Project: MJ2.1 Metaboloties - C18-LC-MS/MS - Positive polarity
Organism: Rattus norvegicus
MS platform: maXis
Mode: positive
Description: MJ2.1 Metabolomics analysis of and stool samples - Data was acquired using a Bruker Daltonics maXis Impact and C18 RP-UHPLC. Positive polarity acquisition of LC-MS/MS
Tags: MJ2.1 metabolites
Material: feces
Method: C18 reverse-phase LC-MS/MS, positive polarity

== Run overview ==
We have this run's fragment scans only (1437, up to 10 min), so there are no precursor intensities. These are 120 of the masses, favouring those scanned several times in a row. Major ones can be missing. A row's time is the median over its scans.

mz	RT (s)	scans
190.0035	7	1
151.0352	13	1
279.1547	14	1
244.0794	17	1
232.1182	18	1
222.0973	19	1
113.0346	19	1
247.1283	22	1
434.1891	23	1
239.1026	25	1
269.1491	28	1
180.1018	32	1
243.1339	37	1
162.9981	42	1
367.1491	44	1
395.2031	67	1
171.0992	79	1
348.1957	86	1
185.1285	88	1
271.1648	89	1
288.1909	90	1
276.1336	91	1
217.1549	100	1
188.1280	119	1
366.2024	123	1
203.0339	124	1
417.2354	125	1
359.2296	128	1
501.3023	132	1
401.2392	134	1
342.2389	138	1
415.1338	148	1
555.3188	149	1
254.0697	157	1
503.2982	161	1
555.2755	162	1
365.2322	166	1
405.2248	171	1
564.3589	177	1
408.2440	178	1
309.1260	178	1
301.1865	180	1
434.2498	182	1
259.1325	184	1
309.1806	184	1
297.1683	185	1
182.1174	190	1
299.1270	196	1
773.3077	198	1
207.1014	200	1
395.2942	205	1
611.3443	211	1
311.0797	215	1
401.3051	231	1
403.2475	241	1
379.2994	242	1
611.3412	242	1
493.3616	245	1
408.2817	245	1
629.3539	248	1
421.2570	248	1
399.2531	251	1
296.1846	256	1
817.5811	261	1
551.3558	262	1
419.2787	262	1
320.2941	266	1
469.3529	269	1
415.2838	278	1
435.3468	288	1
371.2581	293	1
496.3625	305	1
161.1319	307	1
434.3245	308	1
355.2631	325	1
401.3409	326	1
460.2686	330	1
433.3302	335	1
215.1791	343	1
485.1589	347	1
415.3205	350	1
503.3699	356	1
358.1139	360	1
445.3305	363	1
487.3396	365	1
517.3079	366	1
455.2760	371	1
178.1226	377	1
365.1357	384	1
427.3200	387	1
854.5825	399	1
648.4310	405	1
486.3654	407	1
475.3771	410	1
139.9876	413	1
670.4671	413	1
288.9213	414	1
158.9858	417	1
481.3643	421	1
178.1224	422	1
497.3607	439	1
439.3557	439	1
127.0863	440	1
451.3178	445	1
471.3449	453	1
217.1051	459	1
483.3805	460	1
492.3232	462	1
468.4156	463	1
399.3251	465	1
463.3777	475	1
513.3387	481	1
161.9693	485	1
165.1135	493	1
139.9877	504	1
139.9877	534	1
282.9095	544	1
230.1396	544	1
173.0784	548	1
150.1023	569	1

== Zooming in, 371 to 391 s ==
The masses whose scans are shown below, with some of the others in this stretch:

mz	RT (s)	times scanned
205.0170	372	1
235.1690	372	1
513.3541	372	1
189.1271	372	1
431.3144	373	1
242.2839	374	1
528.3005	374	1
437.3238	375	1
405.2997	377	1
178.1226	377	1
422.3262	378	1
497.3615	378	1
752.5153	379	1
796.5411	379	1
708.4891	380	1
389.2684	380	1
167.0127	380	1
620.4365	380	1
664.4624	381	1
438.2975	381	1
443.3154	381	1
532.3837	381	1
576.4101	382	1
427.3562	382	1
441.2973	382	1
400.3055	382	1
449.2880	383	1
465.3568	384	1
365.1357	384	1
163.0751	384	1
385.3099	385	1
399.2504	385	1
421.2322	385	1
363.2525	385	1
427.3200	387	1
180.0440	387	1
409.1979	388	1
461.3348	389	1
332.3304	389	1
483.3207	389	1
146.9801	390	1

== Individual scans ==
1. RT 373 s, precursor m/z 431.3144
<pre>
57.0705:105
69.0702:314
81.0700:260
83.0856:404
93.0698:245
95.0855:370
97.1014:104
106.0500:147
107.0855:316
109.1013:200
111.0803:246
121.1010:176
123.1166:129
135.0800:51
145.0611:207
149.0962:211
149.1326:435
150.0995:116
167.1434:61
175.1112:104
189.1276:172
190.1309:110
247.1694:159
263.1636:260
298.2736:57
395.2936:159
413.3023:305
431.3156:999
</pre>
Ion formula C27H43O4+; adduct and structure open.
Annotated peaks:
  431.3156: C27H43O4+ (precursor)
  395.2936: C27H39O2+
  263.1636: C16H23O3+
  247.1694: C16H23O2+
  189.1276: C13H17O+
  175.1112: C12H15O+
  167.1434: C11H19O+
  149.1326: C11H17+
  149.0962: C10H13O+
  135.0800: C9H11O+
  123.1166: C9H15+
  121.1010: C9H13+
  111.0803: C7H11O+
  109.1013: C8H13+
  107.0855: C8H11+
  97.1014: C7H13+
  95.0855: C7H11+
  93.0698: C7H9+
  83.0856: C6H11+
  81.0700: C6H9+
  69.0702: C5H9+
  57.0705: C4H9+

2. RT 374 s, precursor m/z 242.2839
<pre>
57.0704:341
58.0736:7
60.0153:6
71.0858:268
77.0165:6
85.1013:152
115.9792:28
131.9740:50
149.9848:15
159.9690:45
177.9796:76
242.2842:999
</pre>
Ion formula C16H36N+; adduct and structure open. Class: Organonitrogen compounds.
Annotated peaks:
  242.2842: C16H36N+ (precursor)
  85.1013: C6H13+
  71.0858: C5H11+
  57.0704: C4H9+

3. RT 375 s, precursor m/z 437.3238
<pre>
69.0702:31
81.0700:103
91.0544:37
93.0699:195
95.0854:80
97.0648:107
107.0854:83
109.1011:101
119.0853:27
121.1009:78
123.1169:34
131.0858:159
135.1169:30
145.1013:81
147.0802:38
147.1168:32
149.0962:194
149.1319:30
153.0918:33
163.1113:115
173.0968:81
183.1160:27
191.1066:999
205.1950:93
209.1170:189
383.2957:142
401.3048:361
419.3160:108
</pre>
Formula candidates: C26H45O5+, score 0.87. Under C26H45O5+: fragments: 419.3160 C26H43O4+, 401.3048 C26H41O3+, 383.2957 C26H39O2+, 209.1170 C12H17O3+, 205.1950 C15H25+, 191.1066 C12H15O2+, 173.0968 C12H13O+, 163.1113 C11H15O+, 149.0962 C10H13O+, 145.1013 C11H13+, 131.0858 C10H11+, 121.1009 C9H13+, 109.1011 C8H13+, 107.0854 C8H11+, 97.0648 C6H9O+, 95.0854 C7H11+, 93.0699 C7H9+, 81.0700 C6H9+.

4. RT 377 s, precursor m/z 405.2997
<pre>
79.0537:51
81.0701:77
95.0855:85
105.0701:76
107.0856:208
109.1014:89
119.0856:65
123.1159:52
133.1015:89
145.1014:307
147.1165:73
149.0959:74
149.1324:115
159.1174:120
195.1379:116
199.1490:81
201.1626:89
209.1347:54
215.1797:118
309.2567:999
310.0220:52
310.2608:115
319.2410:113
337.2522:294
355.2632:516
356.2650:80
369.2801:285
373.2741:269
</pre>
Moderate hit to methyl (3alpha)-3-hydroxy-12-oxocholan-24-oate, COC(=O)CCC(C)C1CCC2C3CCC4CC(O)CCC4(C)C3CC(=O)C12C; C25H40O4 as [M+H]+. The formula is firmer than the structure.
Annotated peaks:
  373.2741: C24H37O3+
  369.2801: C25H37O2+
  355.2632: C24H35O2+
  337.2522: C24H33O+
  319.2410: C24H31+
  309.2567: C23H33+
  215.1797: C16H23+
  199.1490: C15H19+
  159.1174: C12H15+
  149.1324: C11H17+
  147.1165: C11H15+
  145.1014: C11H13+
  133.1015: C10H13+
  119.0856: C9H11+
  109.1014: C8H13+
  107.0856: C8H11+
  105.0701: C8H9+
  95.0855: C7H11+
  81.0701: C6H9+

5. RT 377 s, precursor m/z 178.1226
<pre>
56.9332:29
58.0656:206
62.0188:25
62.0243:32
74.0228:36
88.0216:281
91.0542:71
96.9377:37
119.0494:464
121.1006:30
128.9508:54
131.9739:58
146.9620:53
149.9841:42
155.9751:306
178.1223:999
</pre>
Ion formula C11H16NO+; adduct and structure open.

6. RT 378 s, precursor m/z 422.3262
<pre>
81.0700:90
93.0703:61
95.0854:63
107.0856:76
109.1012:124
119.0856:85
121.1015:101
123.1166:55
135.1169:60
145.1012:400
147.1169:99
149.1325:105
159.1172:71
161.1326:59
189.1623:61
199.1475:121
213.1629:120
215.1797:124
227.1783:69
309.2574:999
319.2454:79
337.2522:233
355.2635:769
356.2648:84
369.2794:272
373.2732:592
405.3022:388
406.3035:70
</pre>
Appears at about the same time as scan 4, and together they fit one molecule, C25H40O4, as [M+H]+ there and [M+NH4]+ here. The ion is then C25H44NO4+.
Annotated peaks:
  373.2732: C24H37O3+
  369.2794: C25H37O2+
  355.2635: C24H35O2+
  337.2522: C24H33O+
  309.2574: C23H33+
  227.1783: C17H23+
  215.1797: C16H23+
  213.1629: C16H21+
  199.1475: C15H19+
  161.1326: C12H17+
  159.1172: C12H15+
  149.1325: C11H17+
  147.1169: C11H15+
  145.1012: C11H13+
  135.1169: C10H15+
  123.1166: C9H15+
  121.1015: C9H13+
  119.0856: C9H11+
  109.1012: C8H13+
  107.0856: C8H11+
  95.0854: C7H11+
  93.0703: C7H9+
  81.0700: C6H9+

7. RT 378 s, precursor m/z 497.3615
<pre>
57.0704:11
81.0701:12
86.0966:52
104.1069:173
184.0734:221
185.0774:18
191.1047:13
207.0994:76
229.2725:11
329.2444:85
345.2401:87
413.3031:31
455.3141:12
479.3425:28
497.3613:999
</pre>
Small ions: 104.1069 C5H14NO+, 86.0966 C5H12N+, 81.0701 C6H9+. Commonly read as 104.1069 (choline), though other structures fit.

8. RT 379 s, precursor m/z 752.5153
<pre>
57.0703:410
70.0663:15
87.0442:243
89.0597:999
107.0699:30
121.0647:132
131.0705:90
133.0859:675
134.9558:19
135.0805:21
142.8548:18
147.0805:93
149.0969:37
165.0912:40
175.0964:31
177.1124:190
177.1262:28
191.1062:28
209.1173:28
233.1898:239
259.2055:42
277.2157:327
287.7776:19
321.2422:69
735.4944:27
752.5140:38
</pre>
[M+NH4]+ of C38H70O13, probably CC(C)(C)CC(C)(C)c1ccc(OCCOCCOCCOCCOCCOCCOCCOCCOCCOCCOCCOCCO)cc1. Class: Benzene and substituted derivatives.
Chance of each structure for C38H70O13 [M+NH4]+:
  75% CC(C)(C)CC(C)(C)c1ccc(OCCOCCOCCOCCOCCOCCOCCOCCOCCOCCOCCOCCO)cc1
  4% CCCCCCCCc1ccc(OCCOCCOCCOCCOCCOCCOCCOCCOCCOCCOCCOCCO)cc1
  21% other
Annotated peaks:
  752.5140: C38H74NO13+ (precursor)
  321.2422: C20H33O3+
  277.2157: C18H29O2+
  259.2055: C18H27O+
  233.1898: C16H25O+
  177.1124: C8H17O4+
  165.0912: C10H13O2+
  147.0805: C10H11O+
  133.0859: C6H13O3+
  131.0705: C6H11O3+
  121.0647: C8H9O+
  89.0597: C4H9O2+
  87.0442: C4H7O2+
  57.0703: C4H9+

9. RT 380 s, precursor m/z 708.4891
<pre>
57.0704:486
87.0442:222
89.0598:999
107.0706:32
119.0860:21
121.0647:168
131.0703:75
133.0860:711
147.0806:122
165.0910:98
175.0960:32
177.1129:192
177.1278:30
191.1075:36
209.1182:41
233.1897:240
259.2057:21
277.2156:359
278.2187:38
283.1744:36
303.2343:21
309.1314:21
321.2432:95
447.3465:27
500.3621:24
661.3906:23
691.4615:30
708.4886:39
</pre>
[M+NH4]+ of C36H66O12, probably Octoxynol-11, CC(C)(C)CC(C)(C)c1ccc(OCCOCCOCCOCCOCCOCCOCCOCCOCCOCCOCCO)cc1. Class: Benzene and substituted derivatives.
Chance of each structure for C36H66O12 [M+NH4]+:
  75% Octoxynol-11, CC(C)(C)CC(C)(C)c1ccc(OCCOCCOCCOCCOCCOCCOCCOCCOCCOCCOCCO)cc1
  3% CCCCCCCCc1ccc(OCCOCCOCCOCCOCCOCCOCCOCCOCCOCCOCCO)cc1
  22% other
Annotated peaks:
  708.4886: C36H70NO12+ (precursor)
  321.2432: C20H33O3+
  277.2156: C18H29O2+
  233.1897: C16H25O+
  209.1182: C12H17O3+
  177.1129: C8H17O4+
  165.0910: C10H13O2+
  147.0806: C10H11O+
  133.0860: C6H13O3+
  131.0703: C6H11O3+
  121.0647: C8H9O+
  89.0598: C4H9O2+
  87.0442: C4H7O2+
  57.0704: C4H9+

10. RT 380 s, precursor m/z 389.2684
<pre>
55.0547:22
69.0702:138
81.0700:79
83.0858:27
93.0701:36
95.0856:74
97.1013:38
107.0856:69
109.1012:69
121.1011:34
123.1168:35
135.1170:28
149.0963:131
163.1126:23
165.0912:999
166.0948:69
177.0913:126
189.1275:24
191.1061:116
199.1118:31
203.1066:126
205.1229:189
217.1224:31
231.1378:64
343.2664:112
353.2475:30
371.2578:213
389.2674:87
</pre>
Ion formula C24H37O4+; adduct and structure open. May be an in-source fragment.
Annotated peaks:
  389.2674: C24H37O4+ (precursor)
  371.2578: C24H35O3+
  231.1378: C15H19O2+
  205.1229: C13H17O2+
  203.1066: C13H15O2+
  191.1061: C12H15O2+
  177.0913: C11H13O2+
  165.0912: C10H13O2+
  149.0963: C10H13O+
  109.1012: C8H13+
  107.0856: C8H11+
  95.0856: C7H11+
  81.0700: C6H9+
  69.0702: C5H9+

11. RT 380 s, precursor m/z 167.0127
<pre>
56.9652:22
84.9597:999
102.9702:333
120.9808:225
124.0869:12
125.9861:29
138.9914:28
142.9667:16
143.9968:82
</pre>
Reads as inorganic or metal-containing ion.

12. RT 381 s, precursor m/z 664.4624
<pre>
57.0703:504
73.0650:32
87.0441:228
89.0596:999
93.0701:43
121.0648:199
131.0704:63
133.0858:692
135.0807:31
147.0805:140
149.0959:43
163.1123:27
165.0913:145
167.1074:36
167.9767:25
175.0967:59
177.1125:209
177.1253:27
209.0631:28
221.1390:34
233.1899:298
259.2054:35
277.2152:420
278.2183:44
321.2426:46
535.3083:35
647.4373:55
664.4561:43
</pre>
Level 3: related to the [M+NH4]+ ion of Nonoxynol-9, CCCCCCCCCc1ccc(OCCOCCOCCOCCOCCOCCOCCOCCOCCO)cc1, with +CH2O (+30.0106 Da). Likely C34H62O11, observed as [M+NH4]+. The formula is firmer than the structure.
Annotated peaks:
  664.4561: C34H66NO11+ (precursor)
  647.4373: C34H63O11+
  321.2426: C20H33O3+
  277.2152: C18H29O2+
  221.1390: C10H21O5+
  177.1125: C8H17O4+
  175.0967: C8H15O4+
  165.0913: C10H13O2+
  163.1123: C11H15O+
  149.0959: C10H13O+
  147.0805: C10H11O+
  135.0807: C9H11O+
  133.0858: C6H13O3+
  131.0704: C6H11O3+
  121.0648: C8H9O+
  93.0701: C7H9+
  89.0596: C4H9O2+
  87.0441: C4H7O2+
  57.0703: C4H9+

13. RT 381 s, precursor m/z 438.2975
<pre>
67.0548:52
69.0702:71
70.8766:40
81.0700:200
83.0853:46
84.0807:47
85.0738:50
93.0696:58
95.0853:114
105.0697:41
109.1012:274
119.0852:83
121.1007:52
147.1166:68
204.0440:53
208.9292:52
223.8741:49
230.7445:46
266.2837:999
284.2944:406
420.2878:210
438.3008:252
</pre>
[M+H]+ of C21H44NO6P. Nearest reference: LPE O-16:1; the fit is partial. Double-bond position and branching are not determined.
Annotated peaks:
  438.3008: C21H45NO6P+ (precursor)
  420.2878: C21H43NO5P+
  284.2944: C18H38NO+
  266.2837: C18H36N+
  95.0853: C7H11+
  84.0807: C5H10N+
  83.0853: C6H11+
  81.0700: C6H9+

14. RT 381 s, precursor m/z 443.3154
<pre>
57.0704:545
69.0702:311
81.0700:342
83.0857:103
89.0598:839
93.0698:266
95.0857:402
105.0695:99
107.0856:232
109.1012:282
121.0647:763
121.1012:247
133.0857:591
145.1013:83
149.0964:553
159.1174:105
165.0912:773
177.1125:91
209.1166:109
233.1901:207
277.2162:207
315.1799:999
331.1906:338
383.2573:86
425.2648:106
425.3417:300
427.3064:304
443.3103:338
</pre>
Ion formula probably C28H43O4+.
Annotated peaks:
  383.2573: C25H35O3+
  331.1906: C20H27O4+
  277.2162: C18H29O2+
  233.1901: C16H25O+
  209.1166: C12H17O3+
  165.0912: C10H13O2+
  159.1174: C12H15+
  149.0964: C10H13O+
  145.1013: C11H13+
  121.1012: C9H13+
  121.0647: C8H9O+
  109.1012: C8H13+
  107.0856: C8H11+
  105.0695: C8H9+
  95.0857: C7H11+
  93.0698: C7H9+
  83.0857: C6H11+
  81.0700: C6H9+
  69.0702: C5H9+
  57.0704: C4H9+

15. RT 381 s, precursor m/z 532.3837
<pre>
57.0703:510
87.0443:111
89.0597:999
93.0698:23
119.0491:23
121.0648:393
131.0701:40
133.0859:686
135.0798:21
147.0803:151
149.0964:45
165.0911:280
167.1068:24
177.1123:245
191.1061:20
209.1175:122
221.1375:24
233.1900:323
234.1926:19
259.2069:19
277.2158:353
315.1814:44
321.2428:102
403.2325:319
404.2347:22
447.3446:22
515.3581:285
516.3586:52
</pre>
[M+NH4]+ of C28H50O8, probably CC(C)(C)CC(C)(C)c1ccc(OCCOCCOCCOCCOCCOCCOCCO)cc1. Class: Benzene and substituted derivatives.
Chance of each structure for C28H50O8 [M+NH4]+:
  77% CC(C)(C)CC(C)(C)c1ccc(OCCOCCOCCOCCOCCOCCOCCO)cc1
  23% other
Annotated peaks:
  515.3581: C28H51O8+
  403.2325: C20H35O8+
  315.1814: C16H27O6+
  277.2158: C18H29O2+
  233.1900: C16H25O+
  209.1175: C12H17O3+
  165.0911: C10H13O2+
  149.0964: C10H13O+
  147.0803: C10H11O+
  131.0701: C6H11O3+
  121.0648: C8H9O+
  87.0443: C4H7O2+
  57.0703: C4H9+

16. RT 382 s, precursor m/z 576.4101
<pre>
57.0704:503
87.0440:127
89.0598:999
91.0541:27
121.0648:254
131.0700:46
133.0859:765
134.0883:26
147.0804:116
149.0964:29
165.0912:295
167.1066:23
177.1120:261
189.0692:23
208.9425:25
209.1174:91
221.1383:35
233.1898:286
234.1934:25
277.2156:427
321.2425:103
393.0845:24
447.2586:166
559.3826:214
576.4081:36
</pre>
[M+NH4]+ of C30H54O9; best candidate, uncertain: Anapoe-X-114, CC(C)(C)CC(C)(C)c1ccc(OCCOCCOCCOCCOCCOCCOCCOCCO)cc1.
Chance of each structure for C30H54O9 [M+NH4]+:
  54% Anapoe-X-114, CC(C)(C)CC(C)(C)c1ccc(OCCOCCOCCOCCOCCOCCOCCOCCO)cc1
  11% CCCCCCCCc1ccc(OCCOCCOCCOCCOCCOCCOCCOCCO)cc1
  35% other
Annotated peaks:
  576.4081: C30H58NO9+ (precursor)
  559.3826: C30H55O9+
  447.2586: C22H39O9+
  277.2156: C18H29O2+
  233.1898: C16H25O+
  209.1174: C12H17O3+
  177.1120: C8H17O4+
  165.0912: C10H13O2+
  147.0804: C10H11O+
  133.0859: C6H13O3+
  131.0700: C6H11O3+
  121.0648: C8H9O+
  89.0598: C4H9O2+
  87.0440: C4H7O2+
  57.0704: C4H9+

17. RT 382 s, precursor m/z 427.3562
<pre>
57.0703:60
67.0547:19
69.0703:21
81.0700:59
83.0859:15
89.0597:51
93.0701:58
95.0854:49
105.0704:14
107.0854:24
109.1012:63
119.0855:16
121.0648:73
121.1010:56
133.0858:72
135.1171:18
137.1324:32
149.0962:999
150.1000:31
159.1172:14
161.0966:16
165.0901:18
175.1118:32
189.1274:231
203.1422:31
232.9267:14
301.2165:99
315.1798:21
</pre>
Likely formula C29H46O2 ([M+H]+, ion C29H47O2+). Class: Prenol lipids.
Chance of each structure for C29H46O2 [M+H]+:
  14% CC(C)=CCCC(C)=CCCC(C)CCCC1(C)CCc2c(C)c(O)c(C)c(C)c2O1
  9% CC(=CCCC1(C)CCc2c(C)cc(C)c(C)c2O1)CCC=C(C)CCCC(C)CO (in silico)
  77% other
Annotated peaks:
  301.2165: C20H29O2+
  189.1274: C13H17O+
  149.0962: C10H13O+
  121.1010: C9H13+
  121.0648: C8H9O+
  109.1012: C8H13+
  95.0854: C7H11+
  93.0701: C7H9+
  81.0700: C6H9+
  57.0703: C4H9+

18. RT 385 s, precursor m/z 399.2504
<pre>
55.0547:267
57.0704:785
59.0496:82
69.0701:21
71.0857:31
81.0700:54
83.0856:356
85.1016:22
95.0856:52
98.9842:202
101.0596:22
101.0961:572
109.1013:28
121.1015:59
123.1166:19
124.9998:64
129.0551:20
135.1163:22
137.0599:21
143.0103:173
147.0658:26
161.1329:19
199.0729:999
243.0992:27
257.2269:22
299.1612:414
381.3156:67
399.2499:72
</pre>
Best structure, with high confidence: Tri(butoxyethyl)phosphate, CCCCOCCOP(=O)(OCCOCCCC)OCCOCCCC (C18H39O7P, [M+H]+). Class: Organic phosphoric acids and derivatives.
Chance of each structure for C18H39O7P [M+H]+:
  96% Tri(butoxyethyl)phosphate, CCCCOCCOP(=O)(OCCOCCCC)OCCOCCCC
  4% other
Annotated peaks:
  399.2499: C18H40O7P+ (precursor)
  299.1612: C12H28O6P+
  199.0729: C6H16O5P+
  143.0103: C2H8O5P+
  124.9998: C2H6O4P+
  121.1015: C9H13+
  101.0961: C6H13O+
  98.9842: H4O4P+
  95.0856: C7H11+
  83.0856: C6H11+
  81.0700: C6H9+
  59.0496: C3H7O+
  57.0704: C4H9+
  55.0547: C4H7+

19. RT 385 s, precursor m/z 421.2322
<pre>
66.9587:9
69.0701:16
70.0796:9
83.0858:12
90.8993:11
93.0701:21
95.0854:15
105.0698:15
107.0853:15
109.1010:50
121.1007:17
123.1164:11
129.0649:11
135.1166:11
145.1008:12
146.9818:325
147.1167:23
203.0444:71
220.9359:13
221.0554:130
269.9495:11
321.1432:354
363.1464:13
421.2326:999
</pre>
Comes out with scan 18, and the two masses fit one molecule, C18H39O7P, as [M+H]+ there and [M+Na]+ here. The ion is then C18H39NaO7P+.
Chance of each structure for C18H39O7P [M+Na]+:
  17% Tri(butoxyethyl)phosphate, CCCCOCCOP(=O)(OCCOCCCC)OCCOCCCC
  83% other
Annotated peaks:
  421.2326: C18H39NaO7P+ (precursor)
  321.1432: C12H27NaO6P+
  221.0554: C6H15NaO5P+
  203.0444: C6H13NaO4P+
  147.1167: C11H15+
  146.9818: C2H5NaO4P+
  121.1007: C9H13+
  109.1010: C8H13+
  107.0853: C8H11+
  105.0698: C8H9+
  95.0854: C7H11+
  93.0701: C7H9+
  69.0701: C5H9+

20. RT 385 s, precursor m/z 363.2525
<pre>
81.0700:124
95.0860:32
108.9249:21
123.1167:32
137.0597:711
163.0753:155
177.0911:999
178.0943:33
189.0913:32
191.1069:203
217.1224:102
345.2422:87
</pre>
Ion formula C22H35O4+; adduct and structure open.
Annotated peaks:
  345.2422: C22H33O3+
  217.1224: C14H17O2+
  191.1069: C12H15O2+
  177.0911: C11H13O2+
  163.0753: C10H11O2+
  137.0597: C8H9O2+
  81.0700: C6H9+

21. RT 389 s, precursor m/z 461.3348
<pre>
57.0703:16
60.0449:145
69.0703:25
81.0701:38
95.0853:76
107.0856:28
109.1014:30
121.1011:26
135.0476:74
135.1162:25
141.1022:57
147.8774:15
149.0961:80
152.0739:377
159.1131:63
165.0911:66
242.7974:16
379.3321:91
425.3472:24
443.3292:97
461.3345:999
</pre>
Small ions: 159.1131 C7H15N2O2+, 149.0961 C10H13O+, 141.1022 C7H13N2O+, 135.1162 C10H15+, 121.1011 C9H13+, 109.1014 C8H13+, 107.0856 C8H11+, 95.0853 C7H11+, 81.0701 C6H9+, 69.0703 C5H9+, 60.0449 C2H6NO+.

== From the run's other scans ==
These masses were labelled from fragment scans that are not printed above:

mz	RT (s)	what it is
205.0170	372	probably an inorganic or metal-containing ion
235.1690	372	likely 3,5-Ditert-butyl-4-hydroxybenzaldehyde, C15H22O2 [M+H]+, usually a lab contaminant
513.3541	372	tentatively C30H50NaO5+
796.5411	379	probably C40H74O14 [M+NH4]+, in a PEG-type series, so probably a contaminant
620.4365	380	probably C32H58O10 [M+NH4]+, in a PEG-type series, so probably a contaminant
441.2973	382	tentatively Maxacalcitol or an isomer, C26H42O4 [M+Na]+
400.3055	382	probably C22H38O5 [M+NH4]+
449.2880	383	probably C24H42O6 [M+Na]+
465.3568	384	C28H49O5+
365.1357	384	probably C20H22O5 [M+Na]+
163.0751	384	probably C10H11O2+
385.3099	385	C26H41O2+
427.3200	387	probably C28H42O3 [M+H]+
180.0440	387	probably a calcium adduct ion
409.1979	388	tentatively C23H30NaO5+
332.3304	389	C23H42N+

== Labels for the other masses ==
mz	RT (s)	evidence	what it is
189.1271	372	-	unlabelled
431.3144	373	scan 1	C27H43O4+
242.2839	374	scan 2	C16H36N+
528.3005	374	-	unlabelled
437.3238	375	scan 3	unlabelled
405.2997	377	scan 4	tentatively methyl (3alpha)-3-hydroxy-12-oxocholan-24-oate or an isomer, C25H40O4 [M+H]+
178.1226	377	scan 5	probably C11H16NO+
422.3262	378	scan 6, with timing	probably [M+NH4]+ of the molecule that gives 405.2997 (C25H40O4)
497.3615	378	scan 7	unlabelled
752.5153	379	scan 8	likely CC(C)(C)CC(C)(C)c1ccc(OCCOCCOCCOCCOCCOCCOCCOCCOCCOCCOCCOCCO)cc1, C38H70O13 [M+NH4]+, usually a lab contaminant
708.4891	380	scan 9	likely Octoxynol-11, C36H66O12 [M+NH4]+, usually a lab contaminant
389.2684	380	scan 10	C24H37O4+
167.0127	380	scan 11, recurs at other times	probably an inorganic or metal-containing ion (perhaps background, or a peak's tail)
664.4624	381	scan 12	probably C34H62O11 [M+NH4]+, in a PEG-type series, so probably a contaminant
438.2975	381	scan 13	tentatively LPE O-16:1 or an isomer, C21H44NO6P [M+H]+
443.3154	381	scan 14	tentatively C28H43O4+
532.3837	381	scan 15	likely CC(C)(C)CC(C)(C)c1ccc(OCCOCCOCCOCCOCCOCCOCCO)cc1, C28H50O8 [M+NH4]+, usually a lab contaminant
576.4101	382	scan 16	tentatively Anapoe-X-114, C30H54O9 [M+NH4]+, usually a lab contaminant
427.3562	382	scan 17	probably C29H46O2 [M+H]+
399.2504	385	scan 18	Tri(butoxyethyl)phosphate, C18H39O7P [M+H]+, usually a lab contaminant
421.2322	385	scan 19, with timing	probably [M+Na]+ of the molecule that gives 399.2504 (Tri(butoxyethyl)phosphate), usually a lab contaminant
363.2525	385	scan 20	C22H35O4+
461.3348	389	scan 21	unlabelled
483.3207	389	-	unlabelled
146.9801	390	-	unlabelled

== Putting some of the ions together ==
- At 377 s, 2 masses probably come from one molecule, tentatively methyl (3alpha)-3-hydroxy-12-oxocholan-24-oate or an isomer (C25H40O4): 405.2997 [M+H]+ and 422.3262 [M+NH4]+.
- At 385 s, 2 masses probably come from one molecule, Tri(butoxyethyl)phosphate (C18H39O7P), usually a lab contaminant: 399.2504 [M+H]+ and 421.2322 [M+Na]+.